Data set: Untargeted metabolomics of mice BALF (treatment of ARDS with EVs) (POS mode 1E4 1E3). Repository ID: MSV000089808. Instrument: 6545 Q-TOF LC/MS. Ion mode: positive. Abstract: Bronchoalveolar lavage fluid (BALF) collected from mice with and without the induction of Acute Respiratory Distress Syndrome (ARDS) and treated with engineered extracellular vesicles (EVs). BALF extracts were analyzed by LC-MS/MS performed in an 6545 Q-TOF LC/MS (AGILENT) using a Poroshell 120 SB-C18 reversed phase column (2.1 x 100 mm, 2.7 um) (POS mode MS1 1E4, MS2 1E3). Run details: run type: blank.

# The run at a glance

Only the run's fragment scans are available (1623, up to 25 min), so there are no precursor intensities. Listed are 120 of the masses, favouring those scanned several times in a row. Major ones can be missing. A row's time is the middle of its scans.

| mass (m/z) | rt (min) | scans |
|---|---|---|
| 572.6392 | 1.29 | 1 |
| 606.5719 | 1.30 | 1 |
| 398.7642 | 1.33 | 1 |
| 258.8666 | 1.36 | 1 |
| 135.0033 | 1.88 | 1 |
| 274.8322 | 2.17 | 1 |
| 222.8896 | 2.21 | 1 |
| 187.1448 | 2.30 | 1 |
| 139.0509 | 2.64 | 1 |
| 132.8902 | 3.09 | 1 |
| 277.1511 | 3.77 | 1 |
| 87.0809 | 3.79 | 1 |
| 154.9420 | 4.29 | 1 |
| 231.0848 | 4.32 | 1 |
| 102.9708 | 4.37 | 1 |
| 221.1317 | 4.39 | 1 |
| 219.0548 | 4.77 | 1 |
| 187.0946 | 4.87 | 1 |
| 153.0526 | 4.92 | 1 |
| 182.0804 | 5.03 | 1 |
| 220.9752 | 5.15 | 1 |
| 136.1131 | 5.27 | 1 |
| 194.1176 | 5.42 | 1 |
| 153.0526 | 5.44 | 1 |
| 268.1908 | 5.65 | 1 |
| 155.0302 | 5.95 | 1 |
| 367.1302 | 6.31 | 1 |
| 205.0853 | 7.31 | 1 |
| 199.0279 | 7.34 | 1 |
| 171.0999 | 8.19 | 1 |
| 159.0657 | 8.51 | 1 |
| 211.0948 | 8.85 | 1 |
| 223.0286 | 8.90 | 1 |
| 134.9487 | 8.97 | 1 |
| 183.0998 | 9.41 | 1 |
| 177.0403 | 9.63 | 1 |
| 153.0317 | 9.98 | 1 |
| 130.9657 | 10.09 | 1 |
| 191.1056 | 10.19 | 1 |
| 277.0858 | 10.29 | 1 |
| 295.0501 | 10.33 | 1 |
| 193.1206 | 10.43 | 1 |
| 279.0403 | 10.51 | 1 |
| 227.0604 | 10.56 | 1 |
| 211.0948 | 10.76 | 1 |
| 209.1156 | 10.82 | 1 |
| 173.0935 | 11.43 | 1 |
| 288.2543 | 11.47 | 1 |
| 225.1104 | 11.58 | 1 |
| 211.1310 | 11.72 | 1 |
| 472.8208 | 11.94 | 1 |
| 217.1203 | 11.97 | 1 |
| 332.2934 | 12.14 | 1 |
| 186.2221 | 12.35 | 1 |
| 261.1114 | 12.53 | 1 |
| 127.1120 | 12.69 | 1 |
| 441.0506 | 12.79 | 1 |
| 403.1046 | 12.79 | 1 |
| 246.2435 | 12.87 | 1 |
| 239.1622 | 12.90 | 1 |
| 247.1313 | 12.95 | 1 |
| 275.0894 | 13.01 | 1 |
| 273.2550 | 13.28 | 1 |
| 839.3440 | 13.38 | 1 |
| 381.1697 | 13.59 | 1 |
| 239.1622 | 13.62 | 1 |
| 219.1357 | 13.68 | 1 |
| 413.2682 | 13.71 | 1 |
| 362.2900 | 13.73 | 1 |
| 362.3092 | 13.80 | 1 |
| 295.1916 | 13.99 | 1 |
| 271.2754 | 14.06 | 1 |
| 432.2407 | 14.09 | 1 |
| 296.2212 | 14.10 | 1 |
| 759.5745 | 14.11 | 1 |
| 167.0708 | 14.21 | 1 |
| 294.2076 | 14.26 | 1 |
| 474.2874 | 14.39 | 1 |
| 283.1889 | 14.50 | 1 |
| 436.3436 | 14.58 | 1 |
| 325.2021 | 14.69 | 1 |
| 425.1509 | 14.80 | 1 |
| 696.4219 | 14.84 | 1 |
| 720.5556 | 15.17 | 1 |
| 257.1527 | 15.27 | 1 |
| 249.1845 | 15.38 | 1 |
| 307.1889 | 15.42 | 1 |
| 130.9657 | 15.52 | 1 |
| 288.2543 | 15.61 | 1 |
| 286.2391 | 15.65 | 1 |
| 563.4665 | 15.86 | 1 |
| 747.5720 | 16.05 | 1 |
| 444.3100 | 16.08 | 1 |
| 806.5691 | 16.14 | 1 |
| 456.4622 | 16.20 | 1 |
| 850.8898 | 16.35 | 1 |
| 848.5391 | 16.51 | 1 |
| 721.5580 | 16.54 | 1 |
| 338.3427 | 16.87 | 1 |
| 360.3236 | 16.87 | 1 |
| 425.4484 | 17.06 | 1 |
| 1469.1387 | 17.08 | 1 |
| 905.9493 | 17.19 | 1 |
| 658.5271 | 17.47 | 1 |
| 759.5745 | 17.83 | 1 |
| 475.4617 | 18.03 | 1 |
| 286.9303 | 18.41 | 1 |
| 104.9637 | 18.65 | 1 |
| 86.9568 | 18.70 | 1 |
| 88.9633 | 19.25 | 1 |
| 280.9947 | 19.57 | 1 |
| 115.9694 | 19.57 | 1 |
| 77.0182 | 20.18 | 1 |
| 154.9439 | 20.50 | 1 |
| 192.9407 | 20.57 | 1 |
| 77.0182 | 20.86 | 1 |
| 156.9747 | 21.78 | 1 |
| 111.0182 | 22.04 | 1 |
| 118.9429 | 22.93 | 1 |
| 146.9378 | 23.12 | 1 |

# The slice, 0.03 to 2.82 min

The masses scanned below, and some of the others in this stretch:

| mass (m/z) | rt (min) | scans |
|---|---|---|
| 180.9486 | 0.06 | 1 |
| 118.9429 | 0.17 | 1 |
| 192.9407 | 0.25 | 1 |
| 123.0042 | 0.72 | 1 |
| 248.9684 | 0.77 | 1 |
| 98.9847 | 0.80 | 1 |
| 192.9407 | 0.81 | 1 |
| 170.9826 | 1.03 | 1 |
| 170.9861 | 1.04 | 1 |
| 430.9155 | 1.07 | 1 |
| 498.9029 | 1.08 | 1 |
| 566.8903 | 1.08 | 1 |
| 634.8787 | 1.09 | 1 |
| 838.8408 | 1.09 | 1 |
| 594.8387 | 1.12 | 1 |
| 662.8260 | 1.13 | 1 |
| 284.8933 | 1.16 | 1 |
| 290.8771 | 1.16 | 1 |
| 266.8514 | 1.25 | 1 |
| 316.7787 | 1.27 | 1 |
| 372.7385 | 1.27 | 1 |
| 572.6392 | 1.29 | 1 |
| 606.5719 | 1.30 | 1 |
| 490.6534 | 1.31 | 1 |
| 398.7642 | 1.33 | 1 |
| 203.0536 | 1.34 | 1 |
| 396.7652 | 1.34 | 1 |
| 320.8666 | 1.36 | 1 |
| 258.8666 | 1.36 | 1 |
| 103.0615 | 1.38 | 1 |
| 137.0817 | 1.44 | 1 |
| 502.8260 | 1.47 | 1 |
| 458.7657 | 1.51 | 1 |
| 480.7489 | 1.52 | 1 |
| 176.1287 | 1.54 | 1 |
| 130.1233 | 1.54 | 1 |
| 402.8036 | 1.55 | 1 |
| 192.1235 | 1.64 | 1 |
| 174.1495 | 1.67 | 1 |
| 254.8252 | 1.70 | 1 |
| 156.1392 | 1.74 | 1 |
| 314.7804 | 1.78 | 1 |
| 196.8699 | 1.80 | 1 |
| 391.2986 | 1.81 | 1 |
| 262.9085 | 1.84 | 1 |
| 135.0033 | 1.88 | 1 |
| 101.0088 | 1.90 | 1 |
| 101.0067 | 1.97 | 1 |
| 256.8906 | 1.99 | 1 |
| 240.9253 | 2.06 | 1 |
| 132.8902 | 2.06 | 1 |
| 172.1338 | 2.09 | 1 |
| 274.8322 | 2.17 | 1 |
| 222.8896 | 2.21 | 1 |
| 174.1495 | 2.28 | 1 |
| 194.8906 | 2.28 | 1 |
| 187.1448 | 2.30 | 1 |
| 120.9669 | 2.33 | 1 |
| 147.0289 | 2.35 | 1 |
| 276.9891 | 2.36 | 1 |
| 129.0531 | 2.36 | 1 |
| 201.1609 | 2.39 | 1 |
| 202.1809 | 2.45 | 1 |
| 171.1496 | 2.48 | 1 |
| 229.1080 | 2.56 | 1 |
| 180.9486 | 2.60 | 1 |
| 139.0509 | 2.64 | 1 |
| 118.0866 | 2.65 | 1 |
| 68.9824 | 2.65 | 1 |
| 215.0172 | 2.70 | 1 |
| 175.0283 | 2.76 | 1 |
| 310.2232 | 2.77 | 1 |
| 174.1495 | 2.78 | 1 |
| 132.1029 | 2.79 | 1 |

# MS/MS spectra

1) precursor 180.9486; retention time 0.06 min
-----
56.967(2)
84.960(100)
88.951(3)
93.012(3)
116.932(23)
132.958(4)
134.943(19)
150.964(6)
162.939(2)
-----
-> Likely inorganic or metal-containing ion.

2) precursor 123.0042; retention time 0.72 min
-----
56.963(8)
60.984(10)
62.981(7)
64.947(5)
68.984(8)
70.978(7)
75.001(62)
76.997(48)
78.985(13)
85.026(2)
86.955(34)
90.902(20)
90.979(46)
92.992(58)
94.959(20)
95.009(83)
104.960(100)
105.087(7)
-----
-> Losses from the precursor: CO to 95.009, CH4O to 90.979, CH4S to 75.001. No confident formula. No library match.

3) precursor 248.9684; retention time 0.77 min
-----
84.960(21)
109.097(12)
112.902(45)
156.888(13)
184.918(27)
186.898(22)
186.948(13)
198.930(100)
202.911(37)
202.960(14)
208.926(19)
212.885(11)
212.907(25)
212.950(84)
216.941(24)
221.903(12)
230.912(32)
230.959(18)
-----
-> Likely inorganic or metal-containing ion. This scan alone may not settle the call.

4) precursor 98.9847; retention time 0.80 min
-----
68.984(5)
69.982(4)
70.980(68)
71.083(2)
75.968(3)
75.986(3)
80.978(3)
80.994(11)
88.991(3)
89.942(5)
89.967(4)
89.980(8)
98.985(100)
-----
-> Likely inorganic or metal-containing ion.

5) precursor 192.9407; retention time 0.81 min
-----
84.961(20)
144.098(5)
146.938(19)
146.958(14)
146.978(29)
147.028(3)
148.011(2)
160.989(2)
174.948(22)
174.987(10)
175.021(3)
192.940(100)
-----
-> Likely inorganic or metal-containing ion. This scan alone may not settle the call.

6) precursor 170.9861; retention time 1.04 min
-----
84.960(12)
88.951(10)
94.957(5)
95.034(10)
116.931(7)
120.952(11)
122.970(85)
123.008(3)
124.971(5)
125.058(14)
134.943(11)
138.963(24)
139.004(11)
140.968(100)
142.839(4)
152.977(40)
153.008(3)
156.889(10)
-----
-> Likely inorganic or metal-containing ion.

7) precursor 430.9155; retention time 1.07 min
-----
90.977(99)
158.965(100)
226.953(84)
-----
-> Likely salt cluster ion.

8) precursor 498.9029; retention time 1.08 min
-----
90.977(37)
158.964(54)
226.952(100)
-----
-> Likely salt cluster ion.

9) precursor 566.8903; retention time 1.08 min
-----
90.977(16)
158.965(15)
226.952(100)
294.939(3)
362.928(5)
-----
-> Likely salt cluster ion.

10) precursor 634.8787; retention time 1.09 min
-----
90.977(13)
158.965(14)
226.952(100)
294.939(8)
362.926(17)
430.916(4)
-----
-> Likely salt cluster ion.

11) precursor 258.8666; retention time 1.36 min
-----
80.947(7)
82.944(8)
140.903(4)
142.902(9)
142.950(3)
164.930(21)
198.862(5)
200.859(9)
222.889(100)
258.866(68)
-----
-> Likely inorganic or metal-containing ion.

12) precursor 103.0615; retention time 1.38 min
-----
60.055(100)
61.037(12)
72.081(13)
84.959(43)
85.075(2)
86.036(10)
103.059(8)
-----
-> Losses from the precursor: HNCO to 60.055. No confident formula. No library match.

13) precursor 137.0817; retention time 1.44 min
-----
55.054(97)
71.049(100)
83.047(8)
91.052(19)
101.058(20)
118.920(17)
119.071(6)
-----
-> C5H13O4+; most likely C5H12O4 as [M+H]+. No structure assigned. Likely class: Organooxygen compounds.
Structure candidates for C5H12O4 [M+H]+, most likely first:
44% Pentaerythritol, OCC(CO)(CO)CO
8% 2-Methylerythritol, CC(O)(CO)C(O)CO
7% 3-(hydroxymethyl)butane-1,2,4-triol, OCC(O)C(CO)CO
5% 5-Deoxyribitol, CC(O)C(O)C(O)CO
4% 2-Deoxy-erythro-pentitol, OCCC(O)C(O)CO
32% other
Assigned peaks:
55.054 C4H7+
71.049 C4H7O+
101.058 C5H9O2+ (2 H2O lost)
119.071 C5H11O3+ (H2O lost)

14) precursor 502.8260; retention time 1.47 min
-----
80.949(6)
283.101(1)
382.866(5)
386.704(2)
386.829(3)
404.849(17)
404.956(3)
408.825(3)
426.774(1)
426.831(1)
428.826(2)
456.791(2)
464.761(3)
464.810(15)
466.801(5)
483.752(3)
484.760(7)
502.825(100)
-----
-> Losses from the precursor: 2 H2O to 466.801, H3PO4 to 404.849. No confident formula. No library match.

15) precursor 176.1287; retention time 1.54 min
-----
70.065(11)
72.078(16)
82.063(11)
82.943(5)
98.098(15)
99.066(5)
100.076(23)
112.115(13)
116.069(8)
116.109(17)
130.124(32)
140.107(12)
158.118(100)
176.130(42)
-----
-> C8H18NO3+; most likely C8H17NO3 as [M+H]+. No structure assigned.
Assigned peaks:
70.065 C4H8N+
98.098 C6H12N+ (C2H6O3 lost)
100.076 C5H10NO+ (C3H8O2 lost)
140.107 C8H14NO+ (2 H2O lost)
158.118 C8H16NO2+ (H2O lost)

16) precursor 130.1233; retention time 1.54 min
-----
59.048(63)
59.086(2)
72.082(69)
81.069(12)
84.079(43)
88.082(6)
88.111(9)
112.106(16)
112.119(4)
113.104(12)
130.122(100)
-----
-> C7H16NO+; most likely C7H15NO as [M+H]+. No structure assigned.
Structure candidates for C7H15NO [M+H]+, most likely first:
7% 2-[[(E)-but-1-enyl]amino]propan-2-ol, CCC=CNC(C)(C)O
5% C=C(C)N(C)C(C)CO (in silico)
88% other
Assigned peaks:
59.048 C3H7O+ (C4H9N lost)
72.082 C4H10N+ (C3H6O lost)
81.069 C6H9+
88.111 C5H14N+ (C2H2O lost)
130.122 C7H16NO+ precursor

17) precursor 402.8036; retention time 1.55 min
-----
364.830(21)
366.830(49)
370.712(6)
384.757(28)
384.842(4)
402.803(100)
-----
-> Likely inorganic or metal-containing ion. This scan alone may not settle the call.

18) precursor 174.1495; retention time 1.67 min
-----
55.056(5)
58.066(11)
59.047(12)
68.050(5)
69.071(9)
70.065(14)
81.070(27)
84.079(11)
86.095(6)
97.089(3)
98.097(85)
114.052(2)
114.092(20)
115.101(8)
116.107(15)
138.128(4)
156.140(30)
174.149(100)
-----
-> Ion formula C9H20NO2+; adduct and structure open.
Assigned peaks:
55.056 C4H7+
58.066 C3H8N+
68.050 C4H6N+
69.071 C5H9+
70.065 C4H8N+
81.070 C6H9+
98.097 C6H12N+ (C3H8O2 lost)
114.092 C6H12NO+ (C3H8O lost)
116.107 C6H14NO+ (C3H6O lost)
138.128 C9H16N+ (2 H2O lost)
156.140 C9H18NO+ (H2O lost)
174.149 C9H20NO2+ precursor

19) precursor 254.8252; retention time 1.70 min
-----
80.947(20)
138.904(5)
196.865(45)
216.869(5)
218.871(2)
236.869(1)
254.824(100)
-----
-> Reads as salt cluster ion (Cl4Na5+).

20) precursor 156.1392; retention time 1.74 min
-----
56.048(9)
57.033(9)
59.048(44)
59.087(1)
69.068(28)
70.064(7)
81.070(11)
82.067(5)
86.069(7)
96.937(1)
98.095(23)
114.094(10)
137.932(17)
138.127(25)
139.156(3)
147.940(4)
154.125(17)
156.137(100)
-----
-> C9H18NO+; most likely C9H17NO as [M+H]+. No structure assigned.

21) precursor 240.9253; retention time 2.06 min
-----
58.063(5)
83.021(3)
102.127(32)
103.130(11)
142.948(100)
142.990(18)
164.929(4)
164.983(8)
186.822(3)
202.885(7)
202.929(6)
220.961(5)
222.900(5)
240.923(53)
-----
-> Losses from the precursor: H3PO4 to 142.948. No confident formula. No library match.

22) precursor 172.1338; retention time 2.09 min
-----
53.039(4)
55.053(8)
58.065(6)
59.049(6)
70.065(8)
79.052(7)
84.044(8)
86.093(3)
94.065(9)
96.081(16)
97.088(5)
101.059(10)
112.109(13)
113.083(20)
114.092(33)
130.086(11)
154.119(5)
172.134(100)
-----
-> Ion formula C9H18NO2+; adduct and structure open.
Assigned peaks:
53.039 C4H5+
55.053 C4H7+
58.065 C3H8N+
59.049 C3H7O+
70.065 C4H8N+
84.044 C4H6NO+ (C5H12O lost)
94.065 C6H8N+
96.081 C6H10N+ (C3H8O2 lost)
101.059 C5H9O2+ (C4H9N lost)
114.092 C6H12NO+ (C3H6O lost)
130.086 C6H12NO2+ (C3H6 lost)
172.134 C9H18NO2+ precursor

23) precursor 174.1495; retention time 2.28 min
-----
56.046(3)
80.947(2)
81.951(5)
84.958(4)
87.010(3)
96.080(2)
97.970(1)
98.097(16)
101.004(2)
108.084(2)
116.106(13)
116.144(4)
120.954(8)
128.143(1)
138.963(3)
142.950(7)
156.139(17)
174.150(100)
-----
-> Ion formula C9H20NO2+; adduct and structure open.
Assigned peaks:
96.080 C6H10N+
98.097 C6H12N+ (C3H8O2 lost)
116.106 C6H14NO+ (C3H6O lost)
116.144 C7H18N+ (C2H2O2 lost)
128.143 C8H18N+ (CH2O2 lost)
156.139 C9H18NO+ (H2O lost)
174.150 C9H20NO2+ precursor

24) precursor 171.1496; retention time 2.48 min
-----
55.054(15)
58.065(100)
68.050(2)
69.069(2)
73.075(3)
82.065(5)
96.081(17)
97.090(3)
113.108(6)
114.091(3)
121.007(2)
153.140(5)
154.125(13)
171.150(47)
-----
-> C9H19N2O+; most likely C9H18N2O as [M+H]+. No structure assigned.
Structure candidates for C9H18N2O [M+H]+, most likely first:
38% CC1(C)CC(=NO)CC(C)(C)N1
62% other
Assigned peaks:
55.054 C4H7+
58.065 C3H8N+
82.065 C5H8N+ (C4H11NO lost)
96.081 C6H10N+ (C3H9NO lost)
113.108 C6H13N2+ (C3H6O lost)
153.140 C9H17N2+ (H2O lost)
171.150 C9H19N2O+ precursor

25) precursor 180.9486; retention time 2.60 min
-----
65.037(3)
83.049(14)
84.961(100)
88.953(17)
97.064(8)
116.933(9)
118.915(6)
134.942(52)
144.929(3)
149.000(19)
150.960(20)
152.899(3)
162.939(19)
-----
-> Likely inorganic or metal-containing ion.

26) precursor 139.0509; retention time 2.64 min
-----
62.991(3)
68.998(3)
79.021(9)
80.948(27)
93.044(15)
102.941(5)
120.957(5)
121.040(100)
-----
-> [M+H]+ of C6H6N2O2, probably Urocanic acid, O=C(O)C=Cc1cnc[nH]1.
Structure candidates for C6H6N2O2 [M+H]+, most likely first:
80% Urocanic acid, O=C(O)C=Cc1cnc[nH]1
20% other
Assigned peaks:
93.044 C5H5N2+ (CH2O2 lost)
121.040 C6H5N2O+ (H2O lost)

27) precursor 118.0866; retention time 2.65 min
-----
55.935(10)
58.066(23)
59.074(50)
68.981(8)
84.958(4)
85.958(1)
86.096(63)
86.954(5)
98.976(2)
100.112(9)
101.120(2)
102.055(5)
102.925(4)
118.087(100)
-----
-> Ion formula C5H12NO2+; adduct and structure open.

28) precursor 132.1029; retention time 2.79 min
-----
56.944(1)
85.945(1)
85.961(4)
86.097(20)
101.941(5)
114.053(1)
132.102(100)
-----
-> C6H14NO2+; most likely C6H13NO2 as [M+H]+. No structure assigned. Likely class: Carboxylic acids and derivatives.
Assigned peaks:
86.097 C5H12N+ (CH2O2 lost)
132.102 C6H14NO2+ precursor

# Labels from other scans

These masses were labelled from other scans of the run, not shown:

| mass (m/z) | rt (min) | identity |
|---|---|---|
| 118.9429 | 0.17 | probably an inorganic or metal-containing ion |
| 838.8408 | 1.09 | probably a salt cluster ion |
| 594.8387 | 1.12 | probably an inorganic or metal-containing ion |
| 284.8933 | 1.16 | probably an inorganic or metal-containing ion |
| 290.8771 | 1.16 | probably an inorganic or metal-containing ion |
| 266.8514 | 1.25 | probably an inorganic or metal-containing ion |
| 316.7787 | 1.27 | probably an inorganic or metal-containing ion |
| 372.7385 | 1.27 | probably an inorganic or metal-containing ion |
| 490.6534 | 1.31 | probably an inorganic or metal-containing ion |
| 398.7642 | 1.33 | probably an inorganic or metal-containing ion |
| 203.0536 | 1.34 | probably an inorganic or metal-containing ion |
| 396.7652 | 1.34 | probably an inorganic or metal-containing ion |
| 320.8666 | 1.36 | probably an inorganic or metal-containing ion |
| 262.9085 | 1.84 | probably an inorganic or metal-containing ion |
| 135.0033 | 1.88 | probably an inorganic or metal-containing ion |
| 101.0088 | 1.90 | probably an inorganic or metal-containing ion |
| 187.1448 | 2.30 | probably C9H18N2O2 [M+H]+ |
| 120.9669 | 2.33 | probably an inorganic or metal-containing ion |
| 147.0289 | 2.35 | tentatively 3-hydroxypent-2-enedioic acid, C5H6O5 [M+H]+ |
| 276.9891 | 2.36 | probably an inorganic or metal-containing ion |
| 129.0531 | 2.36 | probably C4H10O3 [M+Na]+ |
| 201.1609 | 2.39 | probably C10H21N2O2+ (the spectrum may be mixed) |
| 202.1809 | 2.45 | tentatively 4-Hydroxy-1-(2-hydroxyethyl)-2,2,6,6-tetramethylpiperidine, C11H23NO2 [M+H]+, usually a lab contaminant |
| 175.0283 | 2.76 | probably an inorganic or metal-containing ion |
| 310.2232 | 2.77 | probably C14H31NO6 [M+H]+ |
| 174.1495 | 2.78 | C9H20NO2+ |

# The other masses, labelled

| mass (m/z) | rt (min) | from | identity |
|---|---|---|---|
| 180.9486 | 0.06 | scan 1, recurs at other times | probably an inorganic or metal-containing ion (perhaps background, or a peak's tail) |
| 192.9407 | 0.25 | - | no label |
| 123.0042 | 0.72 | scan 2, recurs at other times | no label (perhaps background, or a peak's tail) |
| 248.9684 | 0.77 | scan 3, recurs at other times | probably an inorganic or metal-containing ion (perhaps background, or a peak's tail) |
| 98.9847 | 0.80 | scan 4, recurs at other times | probably an inorganic or metal-containing ion (perhaps background, or a peak's tail) |
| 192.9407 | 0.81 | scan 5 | probably an inorganic or metal-containing ion |
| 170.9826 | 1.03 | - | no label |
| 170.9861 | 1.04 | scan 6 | probably an inorganic or metal-containing ion |
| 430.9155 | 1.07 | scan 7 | probably a salt cluster ion |
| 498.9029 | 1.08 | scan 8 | probably a salt cluster ion |
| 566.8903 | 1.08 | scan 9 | probably a salt cluster ion |
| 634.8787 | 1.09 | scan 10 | probably a salt cluster ion |
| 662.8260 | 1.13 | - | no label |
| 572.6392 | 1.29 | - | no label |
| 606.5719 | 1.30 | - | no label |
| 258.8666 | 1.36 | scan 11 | probably an inorganic or metal-containing ion |
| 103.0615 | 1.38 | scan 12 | no label |
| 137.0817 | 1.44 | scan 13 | probably C5H12O4 [M+H]+ |
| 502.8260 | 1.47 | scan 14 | no label |
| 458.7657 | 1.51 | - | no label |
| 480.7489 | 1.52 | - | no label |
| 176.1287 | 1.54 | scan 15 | probably C8H17NO3 [M+H]+ |
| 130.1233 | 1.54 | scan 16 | probably C7H15NO [M+H]+ |
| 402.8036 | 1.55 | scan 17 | probably an inorganic or metal-containing ion |
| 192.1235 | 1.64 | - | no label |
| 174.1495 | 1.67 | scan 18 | C9H20NO2+ |
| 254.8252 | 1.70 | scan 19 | probably a salt cluster ion |
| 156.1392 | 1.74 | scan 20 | probably C9H17NO [M+H]+ |
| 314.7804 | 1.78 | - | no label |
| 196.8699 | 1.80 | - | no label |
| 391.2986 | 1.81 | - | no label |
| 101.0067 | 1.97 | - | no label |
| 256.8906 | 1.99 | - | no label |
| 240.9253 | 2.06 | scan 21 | no label |
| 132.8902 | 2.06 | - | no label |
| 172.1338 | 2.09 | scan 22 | C9H18NO2+ |
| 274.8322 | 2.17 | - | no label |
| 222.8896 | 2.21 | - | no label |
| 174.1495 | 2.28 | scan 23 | C9H20NO2+ |
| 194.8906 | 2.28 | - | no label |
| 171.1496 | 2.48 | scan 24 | probably C9H18N2O [M+H]+ |
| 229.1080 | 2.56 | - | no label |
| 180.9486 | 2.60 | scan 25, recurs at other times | probably an inorganic or metal-containing ion (perhaps background, or a peak's tail) |
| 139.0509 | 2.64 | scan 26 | likely Urocanic acid, C6H6N2O2 [M+H]+ |
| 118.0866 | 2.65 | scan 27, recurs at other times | probably C5H12NO2+ (perhaps background, or a peak's tail) |
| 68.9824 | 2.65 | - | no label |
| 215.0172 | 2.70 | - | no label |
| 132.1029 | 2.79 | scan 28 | probably C6H13NO2 [M+H]+ |